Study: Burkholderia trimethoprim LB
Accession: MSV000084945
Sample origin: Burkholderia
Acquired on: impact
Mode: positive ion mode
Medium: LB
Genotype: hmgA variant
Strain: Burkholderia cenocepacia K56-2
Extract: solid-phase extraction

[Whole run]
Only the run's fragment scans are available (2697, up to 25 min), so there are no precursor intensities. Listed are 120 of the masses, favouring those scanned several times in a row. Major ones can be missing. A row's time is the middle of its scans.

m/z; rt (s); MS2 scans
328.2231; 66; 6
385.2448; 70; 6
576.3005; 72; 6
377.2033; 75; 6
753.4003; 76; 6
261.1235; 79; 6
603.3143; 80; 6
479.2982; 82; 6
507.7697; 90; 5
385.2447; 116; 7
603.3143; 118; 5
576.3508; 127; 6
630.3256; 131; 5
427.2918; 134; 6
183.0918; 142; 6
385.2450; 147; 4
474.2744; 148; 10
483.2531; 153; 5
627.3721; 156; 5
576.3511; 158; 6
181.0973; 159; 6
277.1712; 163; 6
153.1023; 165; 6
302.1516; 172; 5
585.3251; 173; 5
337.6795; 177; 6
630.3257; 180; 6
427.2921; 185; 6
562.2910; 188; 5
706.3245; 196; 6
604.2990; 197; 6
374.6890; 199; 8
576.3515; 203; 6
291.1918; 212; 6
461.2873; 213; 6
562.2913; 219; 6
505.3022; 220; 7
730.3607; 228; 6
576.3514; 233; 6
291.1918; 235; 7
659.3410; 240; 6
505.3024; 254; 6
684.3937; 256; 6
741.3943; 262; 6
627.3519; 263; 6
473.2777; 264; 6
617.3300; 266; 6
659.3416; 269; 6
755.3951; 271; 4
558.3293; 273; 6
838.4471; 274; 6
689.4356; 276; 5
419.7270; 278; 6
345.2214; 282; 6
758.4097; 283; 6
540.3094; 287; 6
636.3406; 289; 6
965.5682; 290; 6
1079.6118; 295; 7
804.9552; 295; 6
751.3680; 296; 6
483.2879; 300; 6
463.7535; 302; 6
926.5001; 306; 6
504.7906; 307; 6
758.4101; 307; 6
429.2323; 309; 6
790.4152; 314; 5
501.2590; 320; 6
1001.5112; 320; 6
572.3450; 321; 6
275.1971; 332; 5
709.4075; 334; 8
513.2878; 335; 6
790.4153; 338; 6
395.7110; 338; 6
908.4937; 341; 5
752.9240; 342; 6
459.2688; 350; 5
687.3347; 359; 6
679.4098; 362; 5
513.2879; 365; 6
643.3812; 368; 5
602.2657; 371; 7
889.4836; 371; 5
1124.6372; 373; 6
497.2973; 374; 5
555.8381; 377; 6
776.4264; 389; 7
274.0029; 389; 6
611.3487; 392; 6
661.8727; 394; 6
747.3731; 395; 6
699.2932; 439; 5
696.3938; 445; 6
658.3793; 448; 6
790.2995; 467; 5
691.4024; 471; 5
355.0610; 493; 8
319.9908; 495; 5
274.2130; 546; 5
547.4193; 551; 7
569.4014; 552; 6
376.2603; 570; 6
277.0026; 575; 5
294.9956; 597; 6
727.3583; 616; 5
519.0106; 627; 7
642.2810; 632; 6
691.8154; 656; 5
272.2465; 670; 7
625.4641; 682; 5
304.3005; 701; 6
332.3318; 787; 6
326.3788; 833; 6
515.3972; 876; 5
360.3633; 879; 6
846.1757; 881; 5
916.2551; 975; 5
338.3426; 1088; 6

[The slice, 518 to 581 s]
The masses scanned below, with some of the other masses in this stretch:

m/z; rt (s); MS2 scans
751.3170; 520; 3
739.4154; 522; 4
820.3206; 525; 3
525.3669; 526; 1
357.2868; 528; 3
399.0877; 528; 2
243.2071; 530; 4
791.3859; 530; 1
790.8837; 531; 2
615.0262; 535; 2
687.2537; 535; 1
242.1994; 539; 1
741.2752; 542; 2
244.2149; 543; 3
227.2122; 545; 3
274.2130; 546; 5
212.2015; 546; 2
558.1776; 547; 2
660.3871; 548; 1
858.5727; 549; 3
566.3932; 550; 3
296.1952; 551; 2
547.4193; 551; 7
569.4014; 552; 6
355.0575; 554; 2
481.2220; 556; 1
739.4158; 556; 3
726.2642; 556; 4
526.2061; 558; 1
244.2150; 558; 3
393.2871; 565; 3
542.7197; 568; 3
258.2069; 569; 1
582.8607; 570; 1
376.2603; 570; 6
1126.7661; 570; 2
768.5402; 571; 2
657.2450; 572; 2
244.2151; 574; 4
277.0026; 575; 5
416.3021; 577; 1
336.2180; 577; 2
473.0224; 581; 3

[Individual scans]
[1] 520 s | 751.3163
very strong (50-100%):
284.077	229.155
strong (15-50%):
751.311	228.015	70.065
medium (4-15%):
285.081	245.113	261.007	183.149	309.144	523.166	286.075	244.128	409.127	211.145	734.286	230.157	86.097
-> Small ions: 86.097 C5H12N+, 70.065 C4H8N+. Possible markers: 70.065 (proline immonium).

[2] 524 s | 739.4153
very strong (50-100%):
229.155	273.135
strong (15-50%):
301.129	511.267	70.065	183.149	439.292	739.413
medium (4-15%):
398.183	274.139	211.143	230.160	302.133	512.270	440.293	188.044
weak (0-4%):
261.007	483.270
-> Likely formula C37H54N8O8 ([M+H]+, ion C37H55N8O8+). Estimated probability 0.84. Class: Carboxylic acids and derivatives.
Peak assignments:
  739.413: C37H55N8O8+ (precursor)
  301.129: C15H17N4O3+
  273.135: C14H17N4O2+
  229.155: C11H21N2O3+
  211.143: C11H19N2O2+
  188.044: C9H6N3O2+
  70.065: C4H8N+

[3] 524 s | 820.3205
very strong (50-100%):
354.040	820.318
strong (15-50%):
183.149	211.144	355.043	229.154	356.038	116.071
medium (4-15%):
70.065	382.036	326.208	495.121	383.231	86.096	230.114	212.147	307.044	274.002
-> Small ions: 116.071 C5H10NO2+, 86.096 C5H12N+, 70.065 C4H8N+.

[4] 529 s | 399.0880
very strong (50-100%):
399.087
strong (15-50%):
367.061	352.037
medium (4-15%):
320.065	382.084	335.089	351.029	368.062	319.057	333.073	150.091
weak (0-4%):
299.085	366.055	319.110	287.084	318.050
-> Precursor loses CH4O to 367.061. Small ions: 150.091 C9H12NO+.

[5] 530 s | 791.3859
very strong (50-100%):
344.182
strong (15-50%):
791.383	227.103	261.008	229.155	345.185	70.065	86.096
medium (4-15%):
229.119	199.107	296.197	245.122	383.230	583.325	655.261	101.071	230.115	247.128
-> Small ions: 101.071 C4H9N2O+, 86.096 C5H12N+, 70.065 C4H8N+. Possible markers: 86.096 (leucine or isoleucine immonium), 70.065 (proline immonium).

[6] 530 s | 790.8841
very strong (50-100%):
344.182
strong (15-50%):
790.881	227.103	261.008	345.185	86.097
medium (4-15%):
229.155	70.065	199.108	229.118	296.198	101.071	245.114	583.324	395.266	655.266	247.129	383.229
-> Small ions: 101.071 C4H9N2O+, 86.097 C5H12N+, 70.065 C4H8N+. Possible markers: 86.097 (leucine or isoleucine immonium).

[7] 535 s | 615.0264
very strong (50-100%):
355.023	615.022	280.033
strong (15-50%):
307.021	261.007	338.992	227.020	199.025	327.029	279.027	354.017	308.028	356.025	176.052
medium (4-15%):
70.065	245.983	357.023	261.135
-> Small ions: 70.065 C4H8N+.

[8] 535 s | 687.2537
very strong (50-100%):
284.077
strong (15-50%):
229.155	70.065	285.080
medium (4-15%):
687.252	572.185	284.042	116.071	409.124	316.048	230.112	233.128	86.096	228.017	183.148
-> Small ions: 116.071 C5H10NO2+, 86.096 C5H12N+, 70.065 C4H8N+. Possible markers: 70.065 (proline immonium).

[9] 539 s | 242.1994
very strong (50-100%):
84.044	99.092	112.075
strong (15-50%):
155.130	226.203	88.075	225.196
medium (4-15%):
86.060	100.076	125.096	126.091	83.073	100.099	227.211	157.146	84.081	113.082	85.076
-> Not annotated.

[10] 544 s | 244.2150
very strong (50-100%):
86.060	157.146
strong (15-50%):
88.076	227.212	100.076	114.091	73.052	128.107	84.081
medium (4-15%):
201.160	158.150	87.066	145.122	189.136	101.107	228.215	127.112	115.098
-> Small ions: 101.107 C5H13N2+.

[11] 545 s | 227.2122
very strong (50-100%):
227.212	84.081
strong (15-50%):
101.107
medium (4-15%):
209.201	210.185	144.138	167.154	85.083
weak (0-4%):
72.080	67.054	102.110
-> Composition C13H27N2O+; not identified further. Estimated probability 1.00.
Peak assignments:
  227.212: C13H27N2O+ (precursor)
  210.185: C13H24NO+ (NH3 lost)
  209.201: C13H25N2+ (H2O lost)
  167.154: C10H19N2+ (C3H8O lost)
  144.138: C8H18NO+ (C5H9N lost)
  101.107: C5H13N2+ (C8H14O lost)
  84.081: C5H10N+ (C8H17NO lost)
  72.080: C4H10N+ (C9H17NO lost)

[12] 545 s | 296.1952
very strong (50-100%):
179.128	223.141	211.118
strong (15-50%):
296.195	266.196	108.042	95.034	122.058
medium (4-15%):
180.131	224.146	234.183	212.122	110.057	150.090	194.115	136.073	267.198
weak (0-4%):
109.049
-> [M+Na]+ of C13H27N3O3, probably Fragin, CCCCCCCC(=O)NCC(C(C)C)[N+]([O-])=NO. This ion alone may not settle the call. Estimated probability 0.77.
Peak assignments:
  296.195: C13H27N3NaO3+ (precursor)
  223.141: C10H20N2NaO2+ (C3H7NO lost)
  194.115: C9H17NNaO2+ (C4H10N2O lost)
  150.090: C7H13NNaO+ (C6H14N2O2 lost)
  136.073: C6H11NNaO+ (C7H16N2O2 lost)
  122.058: C5H9NNaO+ (C8H18N2O2 lost)
  110.057: C4H9NNaO+ (C9H18N2O2 lost)
  108.042: C4H7NNaO+ (C9H20N2O2 lost)

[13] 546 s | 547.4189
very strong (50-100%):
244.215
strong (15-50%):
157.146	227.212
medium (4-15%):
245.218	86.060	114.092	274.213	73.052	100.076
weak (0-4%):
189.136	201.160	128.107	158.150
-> Tentative composition C26H55N6O6+. Estimated probability 0.77.
Peak assignments:
  274.213: C13H28N3O3+
  227.212: C13H27N2O+
  114.092: C6H12NO+
  100.076: C5H10NO+
  86.060: C4H8NO+

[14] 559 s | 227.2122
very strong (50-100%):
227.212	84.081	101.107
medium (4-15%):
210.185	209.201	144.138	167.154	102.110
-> Composition C13H27N2O+; not identified further. Estimated probability 1.00.
Peak assignments:
  227.212: C13H27N2O+ (precursor)
  210.185: C13H24NO+ (NH3 lost)
  209.201: C13H25N2+ (H2O lost)
  167.154: C10H19N2+ (C3H8O lost)
  144.138: C8H18NO+ (C5H9N lost)
  101.107: C5H13N2+ (C8H14O lost)
  84.081: C5H10N+ (C8H17NO lost)

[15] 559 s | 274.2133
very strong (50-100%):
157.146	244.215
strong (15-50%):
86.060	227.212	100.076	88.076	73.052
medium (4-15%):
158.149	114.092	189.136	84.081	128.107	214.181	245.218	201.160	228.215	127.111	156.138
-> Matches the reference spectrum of Fragin. Formula C13H27N3O3, ion [M+H]+, structure CCCCCCCC(=O)NCC(C(C)C)[N+]([O-])=NO. Class: Organic nitrogen compounds > Organonitrogen compounds.
Peak assignments:
  201.160: C10H21N2O2+ (C3H7NO lost)
  156.138: C9H18NO+ (piece *CNC(=O)CCCCCCC)
  128.107: C7H14NO+ (C6H14N2O2 lost)
  127.111: C8H15O+ (piece *C(=O)CCCCCCC)
  114.092: C6H12NO+ (C7H16N2O2 lost)
  100.076: C5H10NO+ (C8H18N2O2 lost)
  88.076: C4H10NO+ (C9H18N2O2 lost)
  86.060: C4H8NO+ (C9H20N2O2 lost)
  84.081: C5H10N+ (C8H18N2O3 lost)

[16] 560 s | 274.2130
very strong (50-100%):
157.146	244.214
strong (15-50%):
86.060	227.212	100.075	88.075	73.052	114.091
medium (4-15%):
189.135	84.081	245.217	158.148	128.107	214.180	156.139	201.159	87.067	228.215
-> Level 2: Fragin | C13H27N3O3 | [M+H]+ | CCCCCCCC(=O)NCC(C(C)C)[N+]([O-])=NO. (Organonitrogen compounds).
Peak assignments:
  214.180: C12H24NO2+ (CH4N2O lost)
  201.159: C10H21N2O2+ (C3H7NO lost)
  156.139: C9H18NO+ (piece *CNC(=O)CCCCCCC)
  128.107: C7H14NO+ (C6H14N2O2 lost)
  114.091: C6H12NO+ (C7H16N2O2 lost)
  100.075: C5H10NO+ (C8H18N2O2 lost)
  88.075: C4H10NO+ (C9H18N2O2 lost)
  86.060: C4H8NO+ (C9H20N2O2 lost)
  84.081: C5H10N+ (C8H18N2O3 lost)

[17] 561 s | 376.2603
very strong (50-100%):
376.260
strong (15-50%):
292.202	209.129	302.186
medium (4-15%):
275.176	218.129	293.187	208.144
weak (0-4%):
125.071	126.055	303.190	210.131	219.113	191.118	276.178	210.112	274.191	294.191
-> Composition C21H34N3O3+; not identified further. Estimated probability 0.94. Class: Benzene and substituted derivatives.
Peak assignments:
  376.260: C21H34N3O3+ (precursor)
  302.186: C17H24N3O2+ (C4H10O lost)
  293.187: C16H25N2O3+ (C5H9N lost)
  292.202: C16H26N3O2+ (C5H8O lost)
  275.176: C16H23N2O2+ (C5H11NO lost)
  274.191: C16H24N3O+ (C5H10O2 lost)
  219.113: C12H15N2O2+ (C9H19NO lost)
  218.129: C12H16N3O+ (C9H18O2 lost)
  210.112: C11H16NO3+ (C10H18N2 lost)
  209.129: C11H17N2O2+ (C10H17NO lost)
  208.144: C11H18N3O+ (C10H16O2 lost)
  191.118: C11H15N2O+ (C10H19NO2 lost)
  126.055: C6H8NO2+
  125.071: C6H9N2O+

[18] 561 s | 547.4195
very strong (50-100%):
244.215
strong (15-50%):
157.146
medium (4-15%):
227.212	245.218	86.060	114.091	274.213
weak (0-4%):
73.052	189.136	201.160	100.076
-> Tentative composition C26H55N6O6+. Estimated probability 0.77.
Peak assignments:
  227.212: C13H27N2O+
  114.091: C6H12NO+
  86.060: C4H8NO+

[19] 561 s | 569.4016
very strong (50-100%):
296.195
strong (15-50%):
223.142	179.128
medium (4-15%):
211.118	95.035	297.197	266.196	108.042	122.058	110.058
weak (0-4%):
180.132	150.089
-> This mass peaks at the same time as that of scan 12, and the two masses fit one molecule, C13H27N3O3, as [M+Na]+ there and [2M+Na]+ here. That would make the ion C26H54N6NaO6+.
Peak assignments:
  296.195: C13H27N3NaO3+
  223.142: C10H20N2NaO2+
  122.058: C5H9NNaO+
  110.058: C4H9NNaO+
  108.042: C4H7NNaO+

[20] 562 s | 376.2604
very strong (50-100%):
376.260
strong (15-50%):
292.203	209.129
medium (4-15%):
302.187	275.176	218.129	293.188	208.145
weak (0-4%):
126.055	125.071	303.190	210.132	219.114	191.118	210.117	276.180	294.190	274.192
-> [M+H]+ of C21H33N3O3, probably CC(C)(C)C(=O)Nc1cc(NC(=O)C(C)(C)C)cc(NC(=O)C(C)(C)C)c1. Estimated probability 0.71. Class: Benzene and substituted derivatives.
Peak assignments:
  376.260: C21H34N3O3+ (precursor)
  293.188: C19H23N3+•
  274.192: C16H24N3O+ (C5H10O2 lost)
  219.114: C12H15N2O2+ (C9H19NO lost)
  218.129: C12H16N3O+ (C9H18O2 lost)
  209.129: C11H17N2O2+ (C10H17NO lost)
  208.145: C11H18N3O+ (C10H16O2 lost)
  191.118: C11H15N2O+ (C10H19NO2 lost)
  126.055: C6H8NO2+
  125.071: C6H9N2O+
Candidates for C21H33N3O3 [M+H]+, with the chance of each:
  CC(C)(C)C(=O)Nc1cc(NC(=O)C(C)(C)C)cc(NC(=O)C(C)(C)C)c1 (71%)
  something else (29%)

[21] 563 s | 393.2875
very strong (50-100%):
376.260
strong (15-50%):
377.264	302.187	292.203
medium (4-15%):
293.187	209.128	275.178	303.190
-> Tentatively CC(C)(C)C(=O)Nc1cc(NC(=O)C(C)(C)C)cc(NC(=O)C(C)(C)C)c1 (C21H33N3O3, [M+NH4]+). Estimated probability 0.51. Class: Benzene and substituted derivatives.
Peak assignments:
  376.260: C21H34N3O3+ (NH3 lost)
  302.187: C19H26O3+•
  292.203: C18H28O3+•
  209.128: C11H17N2O2+ (C10H20N2O lost)
Candidates for C21H33N3O3 [M+NH4]+, with the chance of each:
  CC(C)(C)C(=O)Nc1cc(NC(=O)C(C)(C)C)cc(NC(=O)C(C)(C)C)c1 (51%)
  N-[3,5-bis(2-methylbutanoylamino)phenyl]-2-methylbutanamide, CCC(C)C(=O)Nc1cc(NC(=O)C(C)CC)cc(NC(=O)C(C)CC)c1 (5%)
  something else (44%)

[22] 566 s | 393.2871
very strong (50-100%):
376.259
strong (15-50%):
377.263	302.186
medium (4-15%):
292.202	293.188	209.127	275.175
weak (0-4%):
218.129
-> Tentatively CC(C)(C)C(=O)Nc1cc(NC(=O)C(C)(C)C)cc(NC(=O)C(C)(C)C)c1 (C21H33N3O3, [M+NH4]+). Estimated probability 0.51. Class: Benzene and substituted derivatives.
Peak assignments:
  376.259: C21H34N3O3+ (NH3 lost)
  292.202: C16H26N3O2+ (C5H11NO lost)
  275.175: C16H23N2O2+ (C5H14N2O lost)
  209.127: C11H17N2O2+ (C10H20N2O lost)
Candidates for C21H33N3O3 [M+NH4]+, with the chance of each:
  CC(C)(C)C(=O)Nc1cc(NC(=O)C(C)(C)C)cc(NC(=O)C(C)(C)C)c1 (51%)
  N-[3,5-bis(2-methylbutanoylamino)phenyl]-2-methylbutanamide, CCC(C)C(=O)Nc1cc(NC(=O)C(C)CC)cc(NC(=O)C(C)CC)c1 (5%)
  something else (44%)

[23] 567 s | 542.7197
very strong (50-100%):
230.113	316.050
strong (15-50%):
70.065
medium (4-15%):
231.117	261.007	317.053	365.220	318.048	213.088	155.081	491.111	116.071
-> Small ions: 155.081 C7H11N2O2+, 70.065 C4H8N+. Possible markers: 70.065 (proline immonium).

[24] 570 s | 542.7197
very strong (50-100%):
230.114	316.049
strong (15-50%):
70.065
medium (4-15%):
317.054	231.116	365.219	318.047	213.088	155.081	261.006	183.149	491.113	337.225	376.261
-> Small ions: 155.081 C7H11N2O2+, 70.065 C4H8N+. Possible markers: 70.065 (proline immonium).

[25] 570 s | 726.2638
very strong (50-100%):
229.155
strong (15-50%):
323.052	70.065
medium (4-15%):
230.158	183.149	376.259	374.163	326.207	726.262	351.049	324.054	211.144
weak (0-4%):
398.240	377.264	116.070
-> Small ions: 70.065 C4H8N+. Possible markers: 70.065 (proline immonium).

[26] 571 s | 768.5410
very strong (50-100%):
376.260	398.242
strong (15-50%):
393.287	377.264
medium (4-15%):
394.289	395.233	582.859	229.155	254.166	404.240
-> Elutes with scan 20, and together they fit one molecule, C21H33N3O3, as [M+H]+ there and [2M+NH4]+ here. That would make the ion C42H70N7O6+.
Peak assignments:
  404.240: C19H30N7O3+
  395.233: C24H31N2O3+
  229.155: C11H21N2O3+

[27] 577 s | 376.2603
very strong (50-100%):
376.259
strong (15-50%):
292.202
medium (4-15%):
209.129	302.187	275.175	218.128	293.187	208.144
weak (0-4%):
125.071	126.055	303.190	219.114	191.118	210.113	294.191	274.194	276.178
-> [M+H]+ of C21H33N3O3, probably CC(C)(C)C(=O)Nc1cc(NC(=O)C(C)(C)C)cc(NC(=O)C(C)(C)C)c1. Estimated probability 0.71.
Peak assignments:
  376.259: C21H34N3O3+ (precursor)
  293.187: C16H25N2O3+ (C5H9N lost)
  292.202: C16H26N3O2+ (piece *Nc1cc(NC(=O)C(C)(C)C)cc(NC(=O)C(C)(C)C)c1)
  275.175: C16H23N2O2+ (piece *c1cc(NC(=O)C(C)(C)C)cc(NC(=O)C(C)(C)C)c1)
  218.128: C12H16N3O+ (C9H18O2 lost)
  210.113: C11H16NO3+ (C10H18N2 lost)
  209.129: C11H17N2O2+ (C10H17NO lost)
  208.144: C11H18N3O+ (C10H16O2 lost)
  191.118: C11H15N2O+ (C10H19NO2 lost)
  126.055: C6H8NO2+
  125.071: C6H9N2O+
Candidates for C21H33N3O3 [M+H]+, with the chance of each:
  CC(C)(C)C(=O)Nc1cc(NC(=O)C(C)(C)C)cc(NC(=O)C(C)(C)C)c1 (71%)
  something else (29%)

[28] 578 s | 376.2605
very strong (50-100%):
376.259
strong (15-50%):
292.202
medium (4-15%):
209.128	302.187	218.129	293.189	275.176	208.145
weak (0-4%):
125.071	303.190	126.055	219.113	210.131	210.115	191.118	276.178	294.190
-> [M+H]+ of C21H33N3O3, probably CC(C)(C)C(=O)Nc1cc(NC(=O)C(C)(C)C)cc(NC(=O)C(C)(C)C)c1. Estimated probability 0.71. Class: Benzene and substituted derivatives.
Peak assignments:
  376.259: C21H34N3O3+ (precursor)
  302.187: C17H24N3O2+ (C4H10O lost)
  292.202: C16H26N3O2+ (piece *Nc1cc(NC(=O)C(C)(C)C)cc(NC(=O)C(C)(C)C)c1)
  275.176: C16H23N2O2+ (piece *c1cc(NC(=O)C(C)(C)C)cc(NC(=O)C(C)(C)C)c1)
  219.113: C12H15N2O2+ (C9H19NO lost)
  218.129: C12H16N3O+ (C9H18O2 lost)
  209.128: C11H17N2O2+ (C10H17NO lost)
  208.145: C11H18N3O+ (C10H16O2 lost)
  191.118: C11H15N2O+ (C10H19NO2 lost)
  126.055: C6H8NO2+
  125.071: C6H9N2O+
Candidates for C21H33N3O3 [M+H]+, with the chance of each:
  CC(C)(C)C(=O)Nc1cc(NC(=O)C(C)(C)C)cc(NC(=O)C(C)(C)C)c1 (71%)
  something else (29%)

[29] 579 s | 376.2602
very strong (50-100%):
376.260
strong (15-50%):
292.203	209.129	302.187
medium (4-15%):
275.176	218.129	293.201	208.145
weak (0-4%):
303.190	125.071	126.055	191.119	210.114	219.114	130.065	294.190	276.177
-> Tentatively CC(C)(C)C(=O)Nc1cc(NC(=O)C(C)(C)C)cc(NC(=O)C(C)(C)C)c1 (C21H33N3O3, [M+H]+). Estimated probability 0.70. Class: Benzene and substituted derivatives.
Peak assignments:
  376.260: C21H34N3O3+ (precursor)
  302.187: C17H24N3O2+ (C4H10O lost)
  293.201: C20H25N2+
  218.129: C12H16N3O+ (C9H18O2 lost)
  209.129: C11H17N2O2+ (C10H17NO lost)
  208.145: C11H18N3O+ (C10H16O2 lost)
  130.065: C9H8N+
  126.055: C6H8NO2+
  125.071: C6H9N2O+
Candidates for C21H33N3O3 [M+H]+, with the chance of each:
  CC(C)(C)C(=O)Nc1cc(NC(=O)C(C)(C)C)cc(NC(=O)C(C)(C)C)c1 (70%)
  something else (30%)

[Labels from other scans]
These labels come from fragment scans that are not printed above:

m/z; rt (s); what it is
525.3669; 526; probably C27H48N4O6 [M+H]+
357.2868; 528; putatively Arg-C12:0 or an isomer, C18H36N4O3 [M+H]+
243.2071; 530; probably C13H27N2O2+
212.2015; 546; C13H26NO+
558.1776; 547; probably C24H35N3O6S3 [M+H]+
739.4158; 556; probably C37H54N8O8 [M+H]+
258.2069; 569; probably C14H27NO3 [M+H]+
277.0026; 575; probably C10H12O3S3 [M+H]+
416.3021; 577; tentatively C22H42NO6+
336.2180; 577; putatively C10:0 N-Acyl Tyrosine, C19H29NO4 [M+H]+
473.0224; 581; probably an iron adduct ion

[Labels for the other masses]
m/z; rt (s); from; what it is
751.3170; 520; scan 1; unassigned
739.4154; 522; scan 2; probably C37H54N8O8 [M+H]+
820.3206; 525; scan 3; unassigned
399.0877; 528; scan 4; unassigned
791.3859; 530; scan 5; unassigned
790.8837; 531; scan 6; unassigned
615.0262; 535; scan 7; unassigned
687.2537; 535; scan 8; unassigned
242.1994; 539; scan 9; unassigned
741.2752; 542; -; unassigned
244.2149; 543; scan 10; unassigned
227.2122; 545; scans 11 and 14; C13H27N2O+
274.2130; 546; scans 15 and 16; putatively Fragin, C13H27N3O3 [M+H]+
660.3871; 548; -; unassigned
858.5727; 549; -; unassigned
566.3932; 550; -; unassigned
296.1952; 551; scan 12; likely Fragin, C13H27N3O3 [M+Na]+
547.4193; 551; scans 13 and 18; tentatively C26H55N6O6+
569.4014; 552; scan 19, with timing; probably [2M+Na]+ of the molecule that gives 296.1952 (likely Fragin)
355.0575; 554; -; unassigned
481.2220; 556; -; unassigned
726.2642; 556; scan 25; unassigned
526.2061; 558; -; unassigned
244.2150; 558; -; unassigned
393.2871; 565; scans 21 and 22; tentatively CC(C)(C)C(=O)Nc1cc(NC(=O)C(C)(C)C)cc(NC(=O)C(C)(C)C)c1, C21H33N3O3 [M+NH4]+, usually a lab contaminant
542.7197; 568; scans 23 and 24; unassigned
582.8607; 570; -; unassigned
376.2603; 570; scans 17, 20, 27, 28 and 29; likely CC(C)(C)C(=O)Nc1cc(NC(=O)C(C)(C)C)cc(NC(=O)C(C)(C)C)c1, C21H33N3O3 [M+H]+, usually a lab contaminant
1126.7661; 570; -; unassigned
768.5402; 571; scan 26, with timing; probably [2M+NH4]+ of the molecule that gives 376.2603 (C21H33N3O3), usually a lab contaminant
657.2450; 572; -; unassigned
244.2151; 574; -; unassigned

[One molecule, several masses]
- At 551 s, 2 masses probably come from one molecule, likely Fragin (C13H27N3O3): 296.1952 [M+Na]+ and 569.4014 [2M+Na]+.
- At 570 s, 2 masses probably come from one molecule, likely CC(C)(C)C(=O)Nc1cc(NC(=O)C(C)(C)C)cc(NC(=O)C(C)(C)C)c1 (C21H33N3O3), usually a lab contaminant: 376.2603 [M+H]+ and 768.5402 [2M+NH4]+.